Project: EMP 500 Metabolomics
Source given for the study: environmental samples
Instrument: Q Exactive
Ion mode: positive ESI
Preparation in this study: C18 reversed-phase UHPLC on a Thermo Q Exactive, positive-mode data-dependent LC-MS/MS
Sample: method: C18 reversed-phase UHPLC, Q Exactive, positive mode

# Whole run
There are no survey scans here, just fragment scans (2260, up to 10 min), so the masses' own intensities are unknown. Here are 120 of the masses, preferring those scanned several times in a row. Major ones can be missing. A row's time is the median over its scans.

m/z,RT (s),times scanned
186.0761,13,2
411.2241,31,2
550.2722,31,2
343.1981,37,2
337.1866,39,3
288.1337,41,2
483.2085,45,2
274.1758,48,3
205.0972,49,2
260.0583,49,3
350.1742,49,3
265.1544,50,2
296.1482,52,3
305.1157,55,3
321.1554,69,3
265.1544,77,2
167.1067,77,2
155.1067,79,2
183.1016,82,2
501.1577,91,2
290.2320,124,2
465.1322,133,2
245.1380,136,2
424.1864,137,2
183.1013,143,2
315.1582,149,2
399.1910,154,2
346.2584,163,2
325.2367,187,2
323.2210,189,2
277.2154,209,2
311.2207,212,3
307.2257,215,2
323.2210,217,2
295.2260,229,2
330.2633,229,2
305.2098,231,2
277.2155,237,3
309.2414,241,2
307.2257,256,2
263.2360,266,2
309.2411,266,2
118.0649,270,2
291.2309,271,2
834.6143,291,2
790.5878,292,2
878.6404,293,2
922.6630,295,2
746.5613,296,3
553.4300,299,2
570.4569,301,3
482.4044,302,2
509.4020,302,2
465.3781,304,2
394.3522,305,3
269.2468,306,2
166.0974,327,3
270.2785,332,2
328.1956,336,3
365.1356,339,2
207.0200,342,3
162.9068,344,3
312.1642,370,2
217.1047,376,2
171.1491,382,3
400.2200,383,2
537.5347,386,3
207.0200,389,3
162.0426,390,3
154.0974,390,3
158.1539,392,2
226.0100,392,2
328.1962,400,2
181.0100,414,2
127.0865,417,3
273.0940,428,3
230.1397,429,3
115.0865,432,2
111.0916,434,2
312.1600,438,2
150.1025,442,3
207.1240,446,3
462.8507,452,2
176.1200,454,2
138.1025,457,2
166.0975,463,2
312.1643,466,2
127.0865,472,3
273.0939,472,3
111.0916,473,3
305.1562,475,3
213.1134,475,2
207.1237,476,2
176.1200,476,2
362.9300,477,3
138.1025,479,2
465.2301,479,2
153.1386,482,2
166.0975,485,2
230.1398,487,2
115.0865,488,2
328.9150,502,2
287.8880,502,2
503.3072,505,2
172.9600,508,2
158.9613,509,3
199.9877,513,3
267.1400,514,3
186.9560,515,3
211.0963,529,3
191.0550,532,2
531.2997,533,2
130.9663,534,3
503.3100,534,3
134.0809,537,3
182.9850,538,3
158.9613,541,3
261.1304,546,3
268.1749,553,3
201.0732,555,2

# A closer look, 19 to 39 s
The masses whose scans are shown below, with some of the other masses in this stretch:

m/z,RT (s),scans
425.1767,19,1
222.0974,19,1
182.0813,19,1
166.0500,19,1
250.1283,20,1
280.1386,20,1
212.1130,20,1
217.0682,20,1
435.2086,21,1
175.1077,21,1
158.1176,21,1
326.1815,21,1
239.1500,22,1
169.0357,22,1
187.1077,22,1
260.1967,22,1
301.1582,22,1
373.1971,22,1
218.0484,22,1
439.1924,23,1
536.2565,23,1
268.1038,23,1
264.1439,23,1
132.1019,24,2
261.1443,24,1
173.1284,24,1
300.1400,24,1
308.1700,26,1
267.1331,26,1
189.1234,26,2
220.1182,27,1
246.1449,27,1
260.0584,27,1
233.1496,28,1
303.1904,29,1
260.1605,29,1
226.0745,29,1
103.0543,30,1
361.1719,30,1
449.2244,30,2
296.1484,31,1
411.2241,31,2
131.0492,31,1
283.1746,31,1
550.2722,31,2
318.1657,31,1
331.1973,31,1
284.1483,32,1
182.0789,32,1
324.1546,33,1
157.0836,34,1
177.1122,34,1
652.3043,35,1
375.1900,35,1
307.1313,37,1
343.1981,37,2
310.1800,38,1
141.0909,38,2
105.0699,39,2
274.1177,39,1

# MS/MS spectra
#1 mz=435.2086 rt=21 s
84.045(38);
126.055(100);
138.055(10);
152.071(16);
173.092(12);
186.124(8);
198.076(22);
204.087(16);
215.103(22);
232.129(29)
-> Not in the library, but it fragments like Aspartylglycosamine (CC(=O)NC1C(NC(=O)CC(N)C(=O)O)OC(CO)C(O)C1O) offset by +99.0684 = +C5H9NO. So [M+H]+ of C17H30N4O9. The scaffold is a hypothesis.
Annotated peaks: m/z 84.045 C4H6NO+ | m/z 126.055 C6H8NO2+ | m/z 138.055 C7H8NO2+ | m/z 173.092 C7H13N2O3+ | m/z 186.124 C8H16N3O2+ | m/z 204.087 C8H14NO5+ | m/z 215.103 C9H15N2O4+ | m/z 232.129 C9H18N3O4+

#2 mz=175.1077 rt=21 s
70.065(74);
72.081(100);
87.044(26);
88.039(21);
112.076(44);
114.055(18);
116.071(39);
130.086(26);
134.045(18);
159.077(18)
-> Likely formula C7H14N2O3 ([M+H]+, ion C7H15N2O3+). Likely class: Carboxylic acids and derivatives.
Possible structures for C7H14N2O3 [M+H]+ (probability): N-Alpha-Acetyl-Ornithine, CC(=O)NC(CCCN)C(=O)O: 0.14 | other: 0.86
Annotated peaks: m/z 70.065 C4H8N+ | m/z 72.081 C4H10N+ | m/z 87.044 C4H7O2+ loss of C3H8N2O | m/z 88.039 C3H6NO2+ loss of C4H9NO | m/z 112.076 C6H10NO+ loss of CH5NO2 | m/z 114.055 C5H8NO2+ loss of C2H7NO | m/z 116.071 C5H10NO2+ loss of C2H5NO | m/z 130.086 C6H12NO2+ loss of CH3NO | m/z 159.077 C6H11N2O3+ loss of CH4

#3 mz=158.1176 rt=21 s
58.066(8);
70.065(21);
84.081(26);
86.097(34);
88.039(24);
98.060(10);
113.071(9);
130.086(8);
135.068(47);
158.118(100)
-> Likely formula C8H15NO2 ([M+H]+, ion C8H16NO2+).
Possible structures for C8H15NO2 [M+H]+ (probability): CC(C)CNC(=O)C=CCO (in silico): 0.04 | N-(2-hydroxyethyl)hex-3-enamide, CCC=CCC(=O)NCCO: 0.03 | CCC(C)CNC(=O)C(C)=O (in silico): 0.03 | other: 0.90
Annotated peaks: m/z 58.066 C3H8N+ | m/z 70.065 C4H8N+ loss of C4H8O2 | m/z 84.081 C5H10N+ loss of C3H6O2 | m/z 86.097 C5H12N+ loss of C3H4O2 | m/z 88.039 C3H6NO2+ loss of C5H10 | m/z 98.060 C5H8NO+ loss of C3H8O | m/z 130.086 C6H12NO2+ loss of C2H4 | m/z 158.118 precursor

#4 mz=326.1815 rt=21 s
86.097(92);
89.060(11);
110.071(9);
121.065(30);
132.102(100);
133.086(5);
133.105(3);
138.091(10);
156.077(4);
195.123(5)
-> Tentative composition C14H24N5O4+. This spectrum alone may not be enough to confirm it.
Annotated peaks: m/z 86.097 C5H12N+ | m/z 110.071 C5H8N3+ | m/z 121.065 C8H9O+ | m/z 132.102 C6H14NO2+ | m/z 138.091 C8H12NO+ | m/z 195.123 C9H15N4O+

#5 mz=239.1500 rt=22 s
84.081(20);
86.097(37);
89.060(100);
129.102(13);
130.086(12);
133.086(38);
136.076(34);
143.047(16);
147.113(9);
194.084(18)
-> Fragments with one fitting formula: 130.086 C6H12NO2+, 89.060 C4H9O2+, 86.097 C5H12N+, 84.081 C5H10N+. Possible markers: 89.060 (polyethylene glycol unit), 86.097 (leucine or isoleucine immonium), 84.081 (lysine or pipecolate immonium).

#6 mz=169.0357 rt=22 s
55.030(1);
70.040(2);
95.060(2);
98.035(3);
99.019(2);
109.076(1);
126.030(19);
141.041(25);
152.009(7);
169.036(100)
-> C5H4N4O3, seen as [M+H]+. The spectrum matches Uric acid, O=c1[nH]c(=O)c2[nH]c(=O)[nH]c2[nH]1 (MSI level 2).
Annotated peaks: m/z 98.035 C3H4N3O+ loss of C2HNO2 | m/z 99.019 C3H3N2O2+ loss of C2H2N2O | m/z 126.030 C4H4N3O2+ loss of HNCO | m/z 141.041 C4H5N4O2+ loss of CO | m/z 169.036 precursor

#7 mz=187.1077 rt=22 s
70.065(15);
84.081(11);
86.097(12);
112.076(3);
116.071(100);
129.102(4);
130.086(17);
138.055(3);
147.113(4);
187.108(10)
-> Composition C8H15N2O3+; not identified further. Likely class: Carboxylic acids and derivatives.
Annotated peaks: m/z 70.065 C4H8N+ | m/z 84.081 C5H10N+ | m/z 86.097 C5H12N+ | m/z 116.071 C5H10NO2+ loss of C3H5NO | m/z 130.086 C6H12NO2+ loss of C2H3NO | m/z 187.108 precursor

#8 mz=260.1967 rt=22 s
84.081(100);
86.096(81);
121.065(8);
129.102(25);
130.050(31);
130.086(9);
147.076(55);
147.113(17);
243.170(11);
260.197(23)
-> Likely formula C12H25N3O3 ([M+H]+, ion C12H26N3O3+). Likely class: Carboxylic acids and derivatives.
Possible structures for C12H25N3O3 [M+H]+ (probability): Lysyl-Isoleucine, CCC(C)C(NC(=O)C(N)CCCCN)C(=O)O: 0.09 | isoleucyl-lysine, CCC(C)C(N)C(=O)NC(CCCCN)C(=O)O: 0.05 | H-Lys-Leu-OH, CC(C)CC(NC(=O)C(N)CCCCN)C(=O)O: 0.05 | 6-amino-2-(2-aminohexanoylamino)hexanoic acid, CCCCC(N)C(=O)NC(CCCCN)C(=O)O: 0.03 | other: 0.78
Annotated peaks: m/z 84.081 C5H10N+ | m/z 86.096 C5H12N+ | m/z 121.065 C8H9O+ | m/z 129.102 C6H13N2O+ | m/z 130.050 C5H8NO3+ | m/z 130.086 C6H12NO2+ | m/z 147.076 C5H11N2O3+ | m/z 147.113 C6H15N2O2+ | m/z 243.170 C12H23N2O3+ loss of NH3 | m/z 260.197 precursor

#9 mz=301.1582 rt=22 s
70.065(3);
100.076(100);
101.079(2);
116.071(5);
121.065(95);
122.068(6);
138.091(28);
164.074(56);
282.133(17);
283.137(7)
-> Ranked ion formulas (unconfirmed): C14H25N2O3S+, score 0.29.

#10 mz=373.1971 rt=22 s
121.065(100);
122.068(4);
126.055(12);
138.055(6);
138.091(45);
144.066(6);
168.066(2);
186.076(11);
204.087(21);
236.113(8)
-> Ranked ion formulas (unconfirmed): C17H29N2O7+, score 0.52. Assuming C17H29N2O7+: assigned product ions: 236.113 C9H18NO6+, 204.087 C8H14NO5+, 186.076 C8H12NO4+, 144.066 C6H10NO3+, 138.091 C8H12NO+, 138.055 C7H8NO2+, 126.055 C6H8NO2+, 121.065 C8H9O+.

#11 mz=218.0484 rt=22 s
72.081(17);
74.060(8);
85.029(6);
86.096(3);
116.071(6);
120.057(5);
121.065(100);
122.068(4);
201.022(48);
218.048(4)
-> Tentatively Tyramine O-sulfate, NCCc1ccc(OS(=O)(=O)O)cc1 (C8H11NO4S, [M+H]+). Likely class: Organic sulfuric acids and derivatives.
Possible structures for C8H11NO4S [M+H]+ (probability): Tyramine O-sulfate, NCCc1ccc(OS(=O)(=O)O)cc1: 0.64 | other: 0.36
Annotated peaks: m/z 72.081 C4H10N+ | m/z 74.060 C3H8NO+ | m/z 85.029 C4H5O2+ | m/z 116.071 C5H10NO2+ | m/z 121.065 C8H9O+ loss of H3NO3S | m/z 201.022 C8H9O4S+ loss of NH3 | m/z 218.048 precursor

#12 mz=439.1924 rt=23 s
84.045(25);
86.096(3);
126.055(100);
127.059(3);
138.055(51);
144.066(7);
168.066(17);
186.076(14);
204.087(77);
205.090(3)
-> [M+H]+ of C17H30N2O11; a weak lead is alpha-GalNpAc-(1->3)-GalpNAc-OMe, COC1OC(CO)C(O)C(OC2OC(CO)C(O)C(O)C2NC(C)=O)C1NC(C)=O or something close to it. Likely class: Organooxygen compounds.
Possible structures for C17H30N2O11 [M+H]+ (probability): alpha-GalNpAc-(1->3)-GalpNAc-OMe, COC1OC(CO)C(O)C(OC2OC(CO)C(O)C(O)C2NC(C)=O)C1NC(C)=O: 0.06 | COC1OC(CO)C(OC2OC(CO)C(O)C(O)C2NC(C)=O)C(O)C1NC(C)=O: 0.06 | other: 0.88
Annotated peaks: m/z 84.045 C4H6NO+ | m/z 126.055 C6H8NO2+ | m/z 138.055 C7H8NO2+ | m/z 144.066 C6H10NO3+ | m/z 168.066 C8H10NO3+ | m/z 186.076 C8H12NO4+ | m/z 204.087 C8H14NO5+

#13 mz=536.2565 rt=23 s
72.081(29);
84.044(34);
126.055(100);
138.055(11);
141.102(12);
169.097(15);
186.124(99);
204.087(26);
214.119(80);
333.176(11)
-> Tentative composition C21H38N5O11+.
Annotated peaks: m/z 72.081 C4H10N+ | m/z 84.044 C4H6NO+ | m/z 126.055 C6H8NO2+ | m/z 138.055 C7H8NO2+ | m/z 141.102 C7H13N2O+ | m/z 169.097 C8H13N2O2+ | m/z 186.124 C8H16N3O2+ | m/z 214.119 C9H16N3O3+ | m/z 333.176 C13H25N4O6+

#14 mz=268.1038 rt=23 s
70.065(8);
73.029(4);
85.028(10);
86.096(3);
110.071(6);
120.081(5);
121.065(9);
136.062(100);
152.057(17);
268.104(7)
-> Tentatively Adenosine, Nc1ncnc2c1ncn2C1OC(CO)C(O)C1O (C10H13N5O4, [M+H]+). Likely class: Purine nucleosides.
Possible structures for C10H13N5O4 [M+H]+ (probability): Adenosine, Nc1ncnc2c1ncn2C1OC(CO)C(O)C1O: 0.63 | other: 0.37
Annotated peaks: m/z 70.065 C4H8N+ | m/z 73.029 C3H5O2+ | m/z 85.028 C4H5O2+ | m/z 110.071 C5H8N3+ | m/z 120.081 C8H10N+ | m/z 136.062 C5H6N5+ | m/z 152.057 C5H6N5O+ | m/z 268.104 precursor

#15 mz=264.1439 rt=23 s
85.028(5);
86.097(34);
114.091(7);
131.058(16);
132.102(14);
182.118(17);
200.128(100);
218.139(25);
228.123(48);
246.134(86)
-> Level 3: related to the [M+H]+ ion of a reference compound, CC(C)CC(NC(C=O)C(O)C(O)C(O)CO)C(=O)O, with -CH2O (-30.0106 Da). Formula C11H21NO6, [M+H]+. Treat the relationship as a lead only.
Annotated peaks: m/z 85.028 C4H5O2+ | m/z 86.097 C5H12N+ | m/z 132.102 C6H14NO2+ | m/z 182.118 C10H16NO2+ | m/z 200.128 C10H18NO3+ loss of CH2O2 + H2O | m/z 218.139 C10H20NO4+ loss of CH2O2 | m/z 228.123 C11H18NO4+ loss of 2 H2O | m/z 246.134 C11H20NO5+ loss of H2O

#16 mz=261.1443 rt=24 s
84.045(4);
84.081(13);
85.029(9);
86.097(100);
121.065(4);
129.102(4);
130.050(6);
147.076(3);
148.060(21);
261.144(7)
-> Neutral formula C11H20N2O5 ([M+H]+); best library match Leu-Glu, SMILES CC(C)CC(N)C(=O)NC(CCC(=O)O)C(=O)O. Isomers are not excluded.
Annotated peaks: m/z 84.045 C4H6NO+ | m/z 84.081 C5H10N+ | m/z 85.029 C4H5O2+ | m/z 86.097 C5H12N+ | m/z 129.102 C6H13N2O+ | m/z 130.050 C5H8NO3+ | m/z 147.076 C5H11N2O3+ | m/z 148.060 C5H10NO4+ | m/z 261.144 precursor

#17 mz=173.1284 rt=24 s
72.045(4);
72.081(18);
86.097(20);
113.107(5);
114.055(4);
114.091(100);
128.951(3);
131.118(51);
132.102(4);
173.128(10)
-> Putatively N-(4-acetamidobutyl)acetamide (C8H16N2O2, [M+H]+): CC(=O)NCCCCNC(C)=O. Compound class: Organic acids and derivatives > Carboxylic acids and derivatives.
Annotated peaks: m/z 72.045 C3H6NO+ | m/z 72.081 C4H10N+ | m/z 86.097 C5H12N+ loss of C3H5NO2 | m/z 113.107 C6H13N2+ loss of C2H4O2 | m/z 114.055 C5H8NO2+ loss of C3H9N | m/z 114.091 C6H12NO+ from *CCCCNC(C)=O | m/z 131.118 C6H15N2O+ loss of C2H2O | m/z 132.102 C6H14NO2+ loss of C2H3N | m/z 173.128 precursor

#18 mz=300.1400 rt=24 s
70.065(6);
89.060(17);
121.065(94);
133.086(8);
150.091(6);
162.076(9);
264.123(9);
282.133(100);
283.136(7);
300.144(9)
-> Fragments with one fitting formula: 89.060 C4H9O2+, 70.065 C4H8N+. Possible markers: 89.060 (polyethylene glycol unit).

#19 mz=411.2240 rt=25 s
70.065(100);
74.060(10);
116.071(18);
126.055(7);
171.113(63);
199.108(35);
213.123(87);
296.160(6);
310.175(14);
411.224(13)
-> Likely formula C19H30N4O6 ([M+H]+, ion C19H31N4O6+). Likely class: Polypeptides.
Possible structures for C19H30N4O6 [M+H]+ (probability): CC(O)C(N)C(=O)N1CCCC1C(=O)N1CCCC1C(=O)N1CCCC1C(=O)O (in silico): 0.22 | other: 0.78
Annotated peaks: m/z 70.065 C4H8N+ | m/z 74.060 C3H8NO+ | m/z 116.071 C5H10NO2+ | m/z 126.055 C6H8NO2+ | m/z 171.113 C8H15N2O2+ | m/z 199.108 C9H15N2O3+ | m/z 213.123 C10H17N2O3+ | m/z 296.160 C14H22N3O4+ | m/z 310.175 C15H24N3O4+ | m/z 411.224 precursor

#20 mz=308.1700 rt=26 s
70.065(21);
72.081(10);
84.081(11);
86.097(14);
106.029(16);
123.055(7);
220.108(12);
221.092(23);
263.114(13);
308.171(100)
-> Tentative composition C14H22N5O3+.
Annotated peaks: m/z 70.065 C4H8N+ | m/z 72.081 C4H10N+ | m/z 84.081 C5H10N+ | m/z 86.097 C5H12N+ | m/z 106.029 C6H4NO+ | m/z 123.055 C6H7N2O+ | m/z 220.108 C11H14N3O2+ loss of C3H8N2O | m/z 221.092 C11H13N2O3+ loss of C3H9N3 | m/z 263.114 C12H15N4O3+ loss of C2H7N | m/z 308.171 precursor

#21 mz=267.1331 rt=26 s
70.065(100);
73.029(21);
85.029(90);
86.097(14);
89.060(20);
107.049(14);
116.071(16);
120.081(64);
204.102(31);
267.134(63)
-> Tentative composition C13H19N2O4+. Likely class: Carboxylic acids and derivatives.
Annotated peaks: m/z 70.065 C4H8N+ | m/z 73.029 C3H5O2+ | m/z 85.029 C4H5O2+ | m/z 86.097 C5H12N+ | m/z 89.060 C4H9O2+ | m/z 107.049 C7H7O+ | m/z 116.071 C5H10NO2+ | m/z 120.081 C8H10N+ | m/z 204.102 C12H14NO2+ loss of CH5NO2 | m/z 267.134 precursor

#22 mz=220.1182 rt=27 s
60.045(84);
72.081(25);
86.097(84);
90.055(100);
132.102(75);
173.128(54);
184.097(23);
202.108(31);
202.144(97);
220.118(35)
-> Likely pantothenic acid, CC(C)(CO)C(O)C(=O)NCCC(=O)O (C9H17NO5, [M+H]+).
Possible structures for C9H17NO5 [M+H]+ (probability): pantothenic acid, CC(C)(CO)C(O)C(=O)NCCC(=O)O: 0.74 | CC(C)(CO)C(O)C(=O)OCCC(N)=O: 0.06 | 3-[(2,4-dihydroxy-4-methylpentanoyl)amino]propanoic acid, CC(C)(O)CC(O)C(=O)NCCC(=O)O: 0.05 | other: 0.15
Annotated peaks: m/z 60.045 C2H6NO+ | m/z 72.081 C4H10N+ | m/z 86.097 C5H12N+ | m/z 90.055 C3H8NO2+ | m/z 132.102 C6H14NO2+ loss of C3H4O3 | m/z 184.097 C9H14NO3+ loss of 2 H2O | m/z 202.108 C9H16NO4+ loss of H2O | m/z 220.118 precursor

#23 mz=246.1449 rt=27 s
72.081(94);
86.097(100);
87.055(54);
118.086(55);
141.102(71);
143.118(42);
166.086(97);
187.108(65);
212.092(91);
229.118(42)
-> Composition C10H20N3O4+; not identified further. Likely class: Carboxylic acids and derivatives.
Annotated peaks: m/z 72.081 C4H10N+ | m/z 86.097 C5H12N+ | m/z 87.055 C3H7N2O+ | m/z 118.086 C5H12NO2+ | m/z 141.102 C7H13N2O+ | m/z 143.118 C7H15N2O+ | m/z 166.086 C9H12NO2+ | m/z 187.108 C8H15N2O3+ loss of C2H5NO | m/z 229.118 C10H17N2O4+ loss of NH3

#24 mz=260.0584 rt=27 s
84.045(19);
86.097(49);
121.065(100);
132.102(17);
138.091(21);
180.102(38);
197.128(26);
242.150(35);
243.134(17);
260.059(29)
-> Likely formula C10H13NO5S ([M+H]+, ion C10H14NO5S+).
Possible structures for C10H13NO5S [M+H]+ (probability): [4-(2-acetamidoethyl)phenyl] hydrogen sulfate, CC(=O)NCCc1ccc(OS(=O)(=O)O)cc1: 0.25 | CC(=O)NCCc1cccc(OS(=O)(=O)O)c1 (in silico): 0.11 | other: 0.64
Annotated peaks: m/z 84.045 C4H6NO+ | m/z 121.065 C8H9O+ | m/z 138.091 C8H12NO+ | m/z 180.102 C10H14NO2+ loss of SO3 | m/z 260.059 precursor

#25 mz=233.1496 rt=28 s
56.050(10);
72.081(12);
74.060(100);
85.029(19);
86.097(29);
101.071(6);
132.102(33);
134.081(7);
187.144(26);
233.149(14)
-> Likely formula C10H20N2O4 ([M+H]+, ion C10H21N2O4+). Likely class: Carboxylic acids and derivatives.
Annotated peaks: m/z 56.050 C3H6N+ | m/z 72.081 C4H10N+ | m/z 74.060 C3H8NO+ | m/z 85.029 C4H5O2+ | m/z 86.097 C5H12N+ | m/z 101.071 C4H9N2O+ | m/z 132.102 C6H14NO2+ | m/z 134.081 C5H12NO3+ loss of C5H9NO | m/z 187.144 C9H19N2O2+ loss of CH2O2 | m/z 233.149 precursor

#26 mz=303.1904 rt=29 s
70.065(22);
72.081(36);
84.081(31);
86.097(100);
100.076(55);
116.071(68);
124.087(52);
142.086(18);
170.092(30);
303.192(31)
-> Fragments with one fitting formula: 116.071 C5H10NO2+, 86.097 C5H12N+, 84.081 C5H10N+, 72.081 C4H10N+, 70.065 C4H8N+. Possible markers: 86.097 (leucine or isoleucine immonium), 84.081 (lysine or pipecolate immonium), 70.065 (proline immonium). Ranked ion formulas (unconfirmed): C14H27N2O5+, score 0.14.

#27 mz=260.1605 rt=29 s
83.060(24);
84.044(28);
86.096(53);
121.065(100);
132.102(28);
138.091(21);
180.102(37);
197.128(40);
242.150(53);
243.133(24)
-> Likely formula C11H21N3O4 ([M+H]+, ion C11H22N3O4+). Likely class: Carboxylic acids and derivatives.
Possible structures for C11H21N3O4 [M+H]+ (probability): Gln-Ile, CCC(C)C(NC(=O)C(N)CCC(N)=O)C(=O)O: 0.07 | Gln-Leu, CC(C)CC(NC(=O)C(N)CCC(N)=O)C(=O)O: 0.04 | other: 0.89
Annotated peaks: m/z 83.060 C4H7N2+ | m/z 84.044 C4H6NO+ | m/z 86.096 C5H12N+ | m/z 121.065 C8H9O+ | m/z 132.102 C6H14NO2+ | m/z 138.091 C8H12NO+ | m/z 180.102 C10H14NO2+ | m/z 197.128 C10H17N2O2+ loss of CH5NO2 | m/z 242.150 C11H20N3O3+ loss of H2O | m/z 243.133 C11H19N2O4+ loss of NH3

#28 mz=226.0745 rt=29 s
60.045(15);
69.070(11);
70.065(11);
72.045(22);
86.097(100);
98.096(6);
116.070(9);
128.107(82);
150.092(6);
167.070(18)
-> Fragments with one fitting formula: 150.092 C9H12NO+, 116.070 C5H10NO2+, 98.096 C6H12N+, 86.097 C5H12N+, 72.045 C3H6NO+, 70.065 C4H8N+, 69.070 C5H9+, 60.045 C2H6NO+. Possible markers: 86.097 (leucine or isoleucine immonium). Ranked ion formulas (unconfirmed): C7H16NO5S+, score 0.36.

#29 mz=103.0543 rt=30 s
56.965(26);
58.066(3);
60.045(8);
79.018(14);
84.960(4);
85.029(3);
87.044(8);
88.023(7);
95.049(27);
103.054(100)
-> Composition C8H7+; not identified further. This scan alone may not settle the call.

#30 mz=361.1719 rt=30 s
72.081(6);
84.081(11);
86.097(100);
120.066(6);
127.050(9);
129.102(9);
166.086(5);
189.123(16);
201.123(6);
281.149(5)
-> Tentative composition C14H25N4O7+.
Annotated peaks: m/z 72.081 C4H10N+ | m/z 84.081 C5H10N+ | m/z 86.097 C5H12N+ | m/z 120.066 C4H10NO3+ | m/z 127.050 C5H7N2O2+ | m/z 129.102 C6H13N2O+ | m/z 166.086 C9H12NO2+ | m/z 189.123 C8H17N2O3+ | m/z 201.123 C9H17N2O3+

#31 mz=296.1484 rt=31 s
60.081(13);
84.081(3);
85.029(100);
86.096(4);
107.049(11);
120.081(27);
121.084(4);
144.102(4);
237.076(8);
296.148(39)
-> Composition C15H22NO5+; not identified further. Likely class: Fatty Acyls.
Possible structures for C15H21NO5 [M+H]+ (probability): 4-hydroxyphenylacetoylcarnitine, C[N+](C)(C)CC(CC(=O)[O-])OC(=O)Cc1ccc(O)cc1: 0.28 | C[N+](C)(C)CC(CC(=O)[O-])OC(=O)Cc1cccc(O)c1 (in silico): 0.03 | other: 0.69
Annotated peaks: m/z 60.081 C3H10N+ | m/z 85.029 C4H5O2+ | m/z 86.096 C5H12N+ | m/z 107.049 C7H7O+ | m/z 120.081 C8H10N+ | m/z 237.076 C12H13O5+ loss of C3H9N | m/z 296.148 precursor

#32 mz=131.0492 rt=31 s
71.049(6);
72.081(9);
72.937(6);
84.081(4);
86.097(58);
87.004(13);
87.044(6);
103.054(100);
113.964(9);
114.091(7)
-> Losses from the precursor: CO to 103.054. Fragments with one fitting formula: 103.054 C8H7+.

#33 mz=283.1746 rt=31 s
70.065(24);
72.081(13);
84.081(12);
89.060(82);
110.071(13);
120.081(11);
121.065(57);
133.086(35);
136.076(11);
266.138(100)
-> Fragments with one fitting formula: 120.081 C8H10N+, 89.060 C4H9O2+, 84.081 C5H10N+, 72.081 C4H10N+, 70.065 C4H8N+. Possible markers: 89.060 (polyethylene glycol unit), 70.065 (proline immonium).

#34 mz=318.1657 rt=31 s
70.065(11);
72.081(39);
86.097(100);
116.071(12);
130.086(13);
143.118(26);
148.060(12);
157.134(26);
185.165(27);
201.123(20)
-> Likely formula C13H23N3O6 ([M+H]+, ion C13H24N3O6+). Likely class: Polypeptides.
Annotated peaks: m/z 70.065 C4H8N+ | m/z 72.081 C4H10N+ | m/z 86.097 C5H12N+ | m/z 116.071 C5H10NO2+ | m/z 130.086 C6H12NO2+ | m/z 143.118 C7H15N2O+ | m/z 148.060 C5H10NO4+ | m/z 157.134 C8H17N2O+ | m/z 185.165 C10H21N2O+ | m/z 201.123 C9H17N2O3+

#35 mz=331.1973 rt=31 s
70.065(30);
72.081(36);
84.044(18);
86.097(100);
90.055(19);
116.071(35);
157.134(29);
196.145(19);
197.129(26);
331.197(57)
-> Likely formula C14H26N4O5 ([M+H]+, ion C14H27N4O5+).
Possible structures for C14H26N4O5 [M+H]+ (probability): Leu-Gln-Ala, CC(C)CC(N)C(=O)NC(CCC(N)=O)C(=O)NC(C)C(=O)O: 0.16 | Ile-Gln-Ala, CCC(C)C(N)C(=O)NC(CCC(N)=O)C(=O)NC(C)C(=O)O: 0.06 | other: 0.78
Annotated peaks: m/z 70.065 C4H8N+ | m/z 72.081 C4H10N+ | m/z 84.044 C4H6NO+ | m/z 86.097 C5H12N+ | m/z 90.055 C3H8NO2+ | m/z 116.071 C5H10NO2+ | m/z 157.134 C8H17N2O+ | m/z 196.145 C10H18N3O+ | m/z 197.129 C10H17N2O2+ | m/z 331.197 precursor

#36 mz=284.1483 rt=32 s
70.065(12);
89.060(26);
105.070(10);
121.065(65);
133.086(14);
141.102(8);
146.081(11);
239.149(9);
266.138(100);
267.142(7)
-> Likely formula C14H21NO5 ([M+H]+, ion C14H22NO5+).
Annotated peaks: m/z 70.065 C4H8N+ | m/z 89.060 C4H9O2+ | m/z 105.070 C8H9+ | m/z 121.065 C8H9O+ | m/z 133.086 C6H13O3+ | m/z 146.081 C6H12NO3+ | m/z 266.138 C14H20NO4+ loss of H2O

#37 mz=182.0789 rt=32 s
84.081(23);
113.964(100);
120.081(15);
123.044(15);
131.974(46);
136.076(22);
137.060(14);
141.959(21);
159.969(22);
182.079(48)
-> Composition C7H13NNaO3+; not identified further. This ion alone may not settle the call. Much of the strong signal is not assigned to this ion.

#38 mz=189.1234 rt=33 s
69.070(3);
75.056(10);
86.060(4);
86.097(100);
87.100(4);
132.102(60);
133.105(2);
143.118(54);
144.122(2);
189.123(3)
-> Composition C8H17N2O3+; not identified further. Likely class: Carboxylic acids and derivatives.
Annotated peaks: m/z 75.056 C2H7N2O+ | m/z 86.060 C4H8NO+ | m/z 86.097 C5H12N+ | m/z 132.102 C6H14NO2+ loss of C2H3NO | m/z 143.118 C7H15N2O+ loss of CH2O2 | m/z 189.123 precursor

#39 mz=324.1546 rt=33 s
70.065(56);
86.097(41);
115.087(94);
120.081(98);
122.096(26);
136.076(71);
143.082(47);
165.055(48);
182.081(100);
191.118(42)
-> [M+H]+ of C15H21N3O5; a weak lead is Ala-Ala-Tyr, CC(N)C(=O)NC(C)C(=O)NC(Cc1ccc(O)cc1)C(=O)O or something close to it.
Annotated peaks: m/z 70.065 C4H8N+ | m/z 86.097 C5H12N+ | m/z 115.087 C5H11N2O+ | m/z 120.081 C8H10N+ | m/z 122.096 C8H12N+ | m/z 136.076 C8H10NO+ | m/z 143.082 C6H11N2O2+ | m/z 165.055 C9H9O3+ | m/z 182.081 C9H12NO3+ | m/z 191.118 C11H15N2O+

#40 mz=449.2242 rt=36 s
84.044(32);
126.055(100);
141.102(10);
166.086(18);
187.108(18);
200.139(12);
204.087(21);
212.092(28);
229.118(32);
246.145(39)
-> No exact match. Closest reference: Aspartylglycosamine, CC(=O)NC1C(NC(=O)CC(N)C(=O)O)OC(CO)C(O)C1O ([M+H]+ 336.1401), shifted by +113.0841 (+C6H11NO). So [M+H]+ of C18H32N4O9. The scaffold is a hypothesis.
Annotated peaks: m/z 84.044 C4H6NO+ | m/z 126.055 C6H8NO2+ | m/z 187.108 C8H15N2O3+ | m/z 200.139 C9H18N3O2+ | m/z 204.087 C8H14NO5+ | m/z 229.118 C10H17N2O4+ | m/z 246.145 C10H20N3O4+

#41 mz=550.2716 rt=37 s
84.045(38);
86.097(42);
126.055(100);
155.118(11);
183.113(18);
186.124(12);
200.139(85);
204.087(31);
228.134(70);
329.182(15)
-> Likely formula C22H39N5O11 ([M+H]+, ion C22H40N5O11+).
Possible structures for C22H39N5O11 [M+H]+ (probability): CCC(C)C(NC(=O)C(N)CC(=O)NC1OC(CO)C(O)C(O)C1NC(C)=O)C(=O)NC(C(=O)O)C(C)O (in silico): 0.08 | CCC(C)C(NC(=O)C(N)CC(N)=O)C(=O)NC(C(=O)O)C(C)OC1OC(CO)C(O)C(O)C1NC(C)=O (in silico): 0.03 | other: 0.89
Annotated peaks: m/z 84.045 C4H6NO+ | m/z 86.097 C5H12N+ | m/z 126.055 C6H8NO2+ | m/z 155.118 C8H15N2O+ | m/z 183.113 C9H15N2O2+ | m/z 186.124 C8H16N3O2+ | m/z 200.139 C9H18N3O2+ | m/z 228.134 C10H18N3O3+

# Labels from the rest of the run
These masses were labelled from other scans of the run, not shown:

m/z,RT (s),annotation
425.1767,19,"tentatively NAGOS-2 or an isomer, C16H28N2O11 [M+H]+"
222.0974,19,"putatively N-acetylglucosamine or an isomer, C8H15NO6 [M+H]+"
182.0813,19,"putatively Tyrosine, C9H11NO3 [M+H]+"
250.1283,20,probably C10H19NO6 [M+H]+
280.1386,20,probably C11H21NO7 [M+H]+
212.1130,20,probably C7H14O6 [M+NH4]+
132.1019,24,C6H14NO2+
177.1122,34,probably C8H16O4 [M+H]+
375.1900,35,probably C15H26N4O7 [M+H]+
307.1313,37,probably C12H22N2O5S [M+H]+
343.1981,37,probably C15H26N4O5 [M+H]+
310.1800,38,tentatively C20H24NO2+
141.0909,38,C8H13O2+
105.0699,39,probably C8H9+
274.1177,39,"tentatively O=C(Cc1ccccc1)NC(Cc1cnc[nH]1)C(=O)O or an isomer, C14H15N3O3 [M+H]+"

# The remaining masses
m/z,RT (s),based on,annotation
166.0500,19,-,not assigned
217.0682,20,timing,probably [M+Na]+ of the molecule that gives 212.1130 (C7H14O6)
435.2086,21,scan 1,probably C17H30N4O9 [M+H]+
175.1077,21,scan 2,probably C7H14N2O3 [M+H]+
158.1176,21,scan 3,probably C8H15NO2 [M+H]+
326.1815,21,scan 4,tentatively C14H24N5O4+
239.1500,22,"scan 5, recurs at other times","not assigned (perhaps background, or a peak's tail)"
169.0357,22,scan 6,"putatively Uric acid, C5H4N4O3 [M+H]+"
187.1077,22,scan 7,C8H15N2O3+
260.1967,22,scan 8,probably C12H25N3O3 [M+H]+
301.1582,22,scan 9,not assigned
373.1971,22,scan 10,not assigned
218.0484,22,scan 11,"tentatively Tyramine O-sulfate, C8H11NO4S [M+H]+"
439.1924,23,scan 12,"tentatively alpha-GalNpAc-(1->3)-GalpNAc-OMe or an isomer, C17H30N2O11 [M+H]+"
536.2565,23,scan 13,tentatively C21H38N5O11+
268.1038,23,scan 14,"tentatively Adenosine, C10H13N5O4 [M+H]+"
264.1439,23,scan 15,probably C11H21NO6 [M+H]+
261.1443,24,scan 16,"putatively Leu-Glu or an isomer, C11H20N2O5 [M+H]+"
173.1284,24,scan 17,"putatively N-(4-acetamidobutyl)acetamide, C8H16N2O2 [M+H]+"
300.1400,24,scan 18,not assigned
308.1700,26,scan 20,tentatively C14H22N5O3+
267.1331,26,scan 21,tentatively C13H19N2O4+
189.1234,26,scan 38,C8H17N2O3+
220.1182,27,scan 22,"likely pantothenic acid, C9H17NO5 [M+H]+"
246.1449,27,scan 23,C10H20N3O4+
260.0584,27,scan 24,probably C10H13NO5S [M+H]+
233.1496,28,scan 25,probably C10H20N2O4 [M+H]+
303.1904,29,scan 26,not assigned
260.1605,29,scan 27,probably C11H21N3O4 [M+H]+
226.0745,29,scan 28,not assigned
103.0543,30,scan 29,probably C8H7+
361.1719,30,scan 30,tentatively C14H25N4O7+
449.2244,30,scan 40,probably C18H32N4O9 [M+H]+
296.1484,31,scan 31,C15H22NO5+
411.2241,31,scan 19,probably C19H30N4O6 [M+H]+
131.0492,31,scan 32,not assigned
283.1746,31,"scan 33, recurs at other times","not assigned (perhaps background, or a peak's tail)"
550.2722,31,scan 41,probably C22H39N5O11 [M+H]+
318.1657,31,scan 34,probably C13H23N3O6 [M+H]+
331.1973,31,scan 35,probably C14H26N4O5 [M+H]+
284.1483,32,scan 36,probably C14H21NO5 [M+H]+
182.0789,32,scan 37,probably C7H13NNaO3+ (the spectrum may be mixed)
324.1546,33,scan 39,"tentatively Ala-Ala-Tyr or an isomer, C15H21N3O5 [M+H]+"
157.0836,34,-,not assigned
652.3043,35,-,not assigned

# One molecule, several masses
- At 20 s, 2 masses probably come from one molecule, C7H14O6: 212.1130 [M+NH4]+ and 217.0682 [M+Na]+.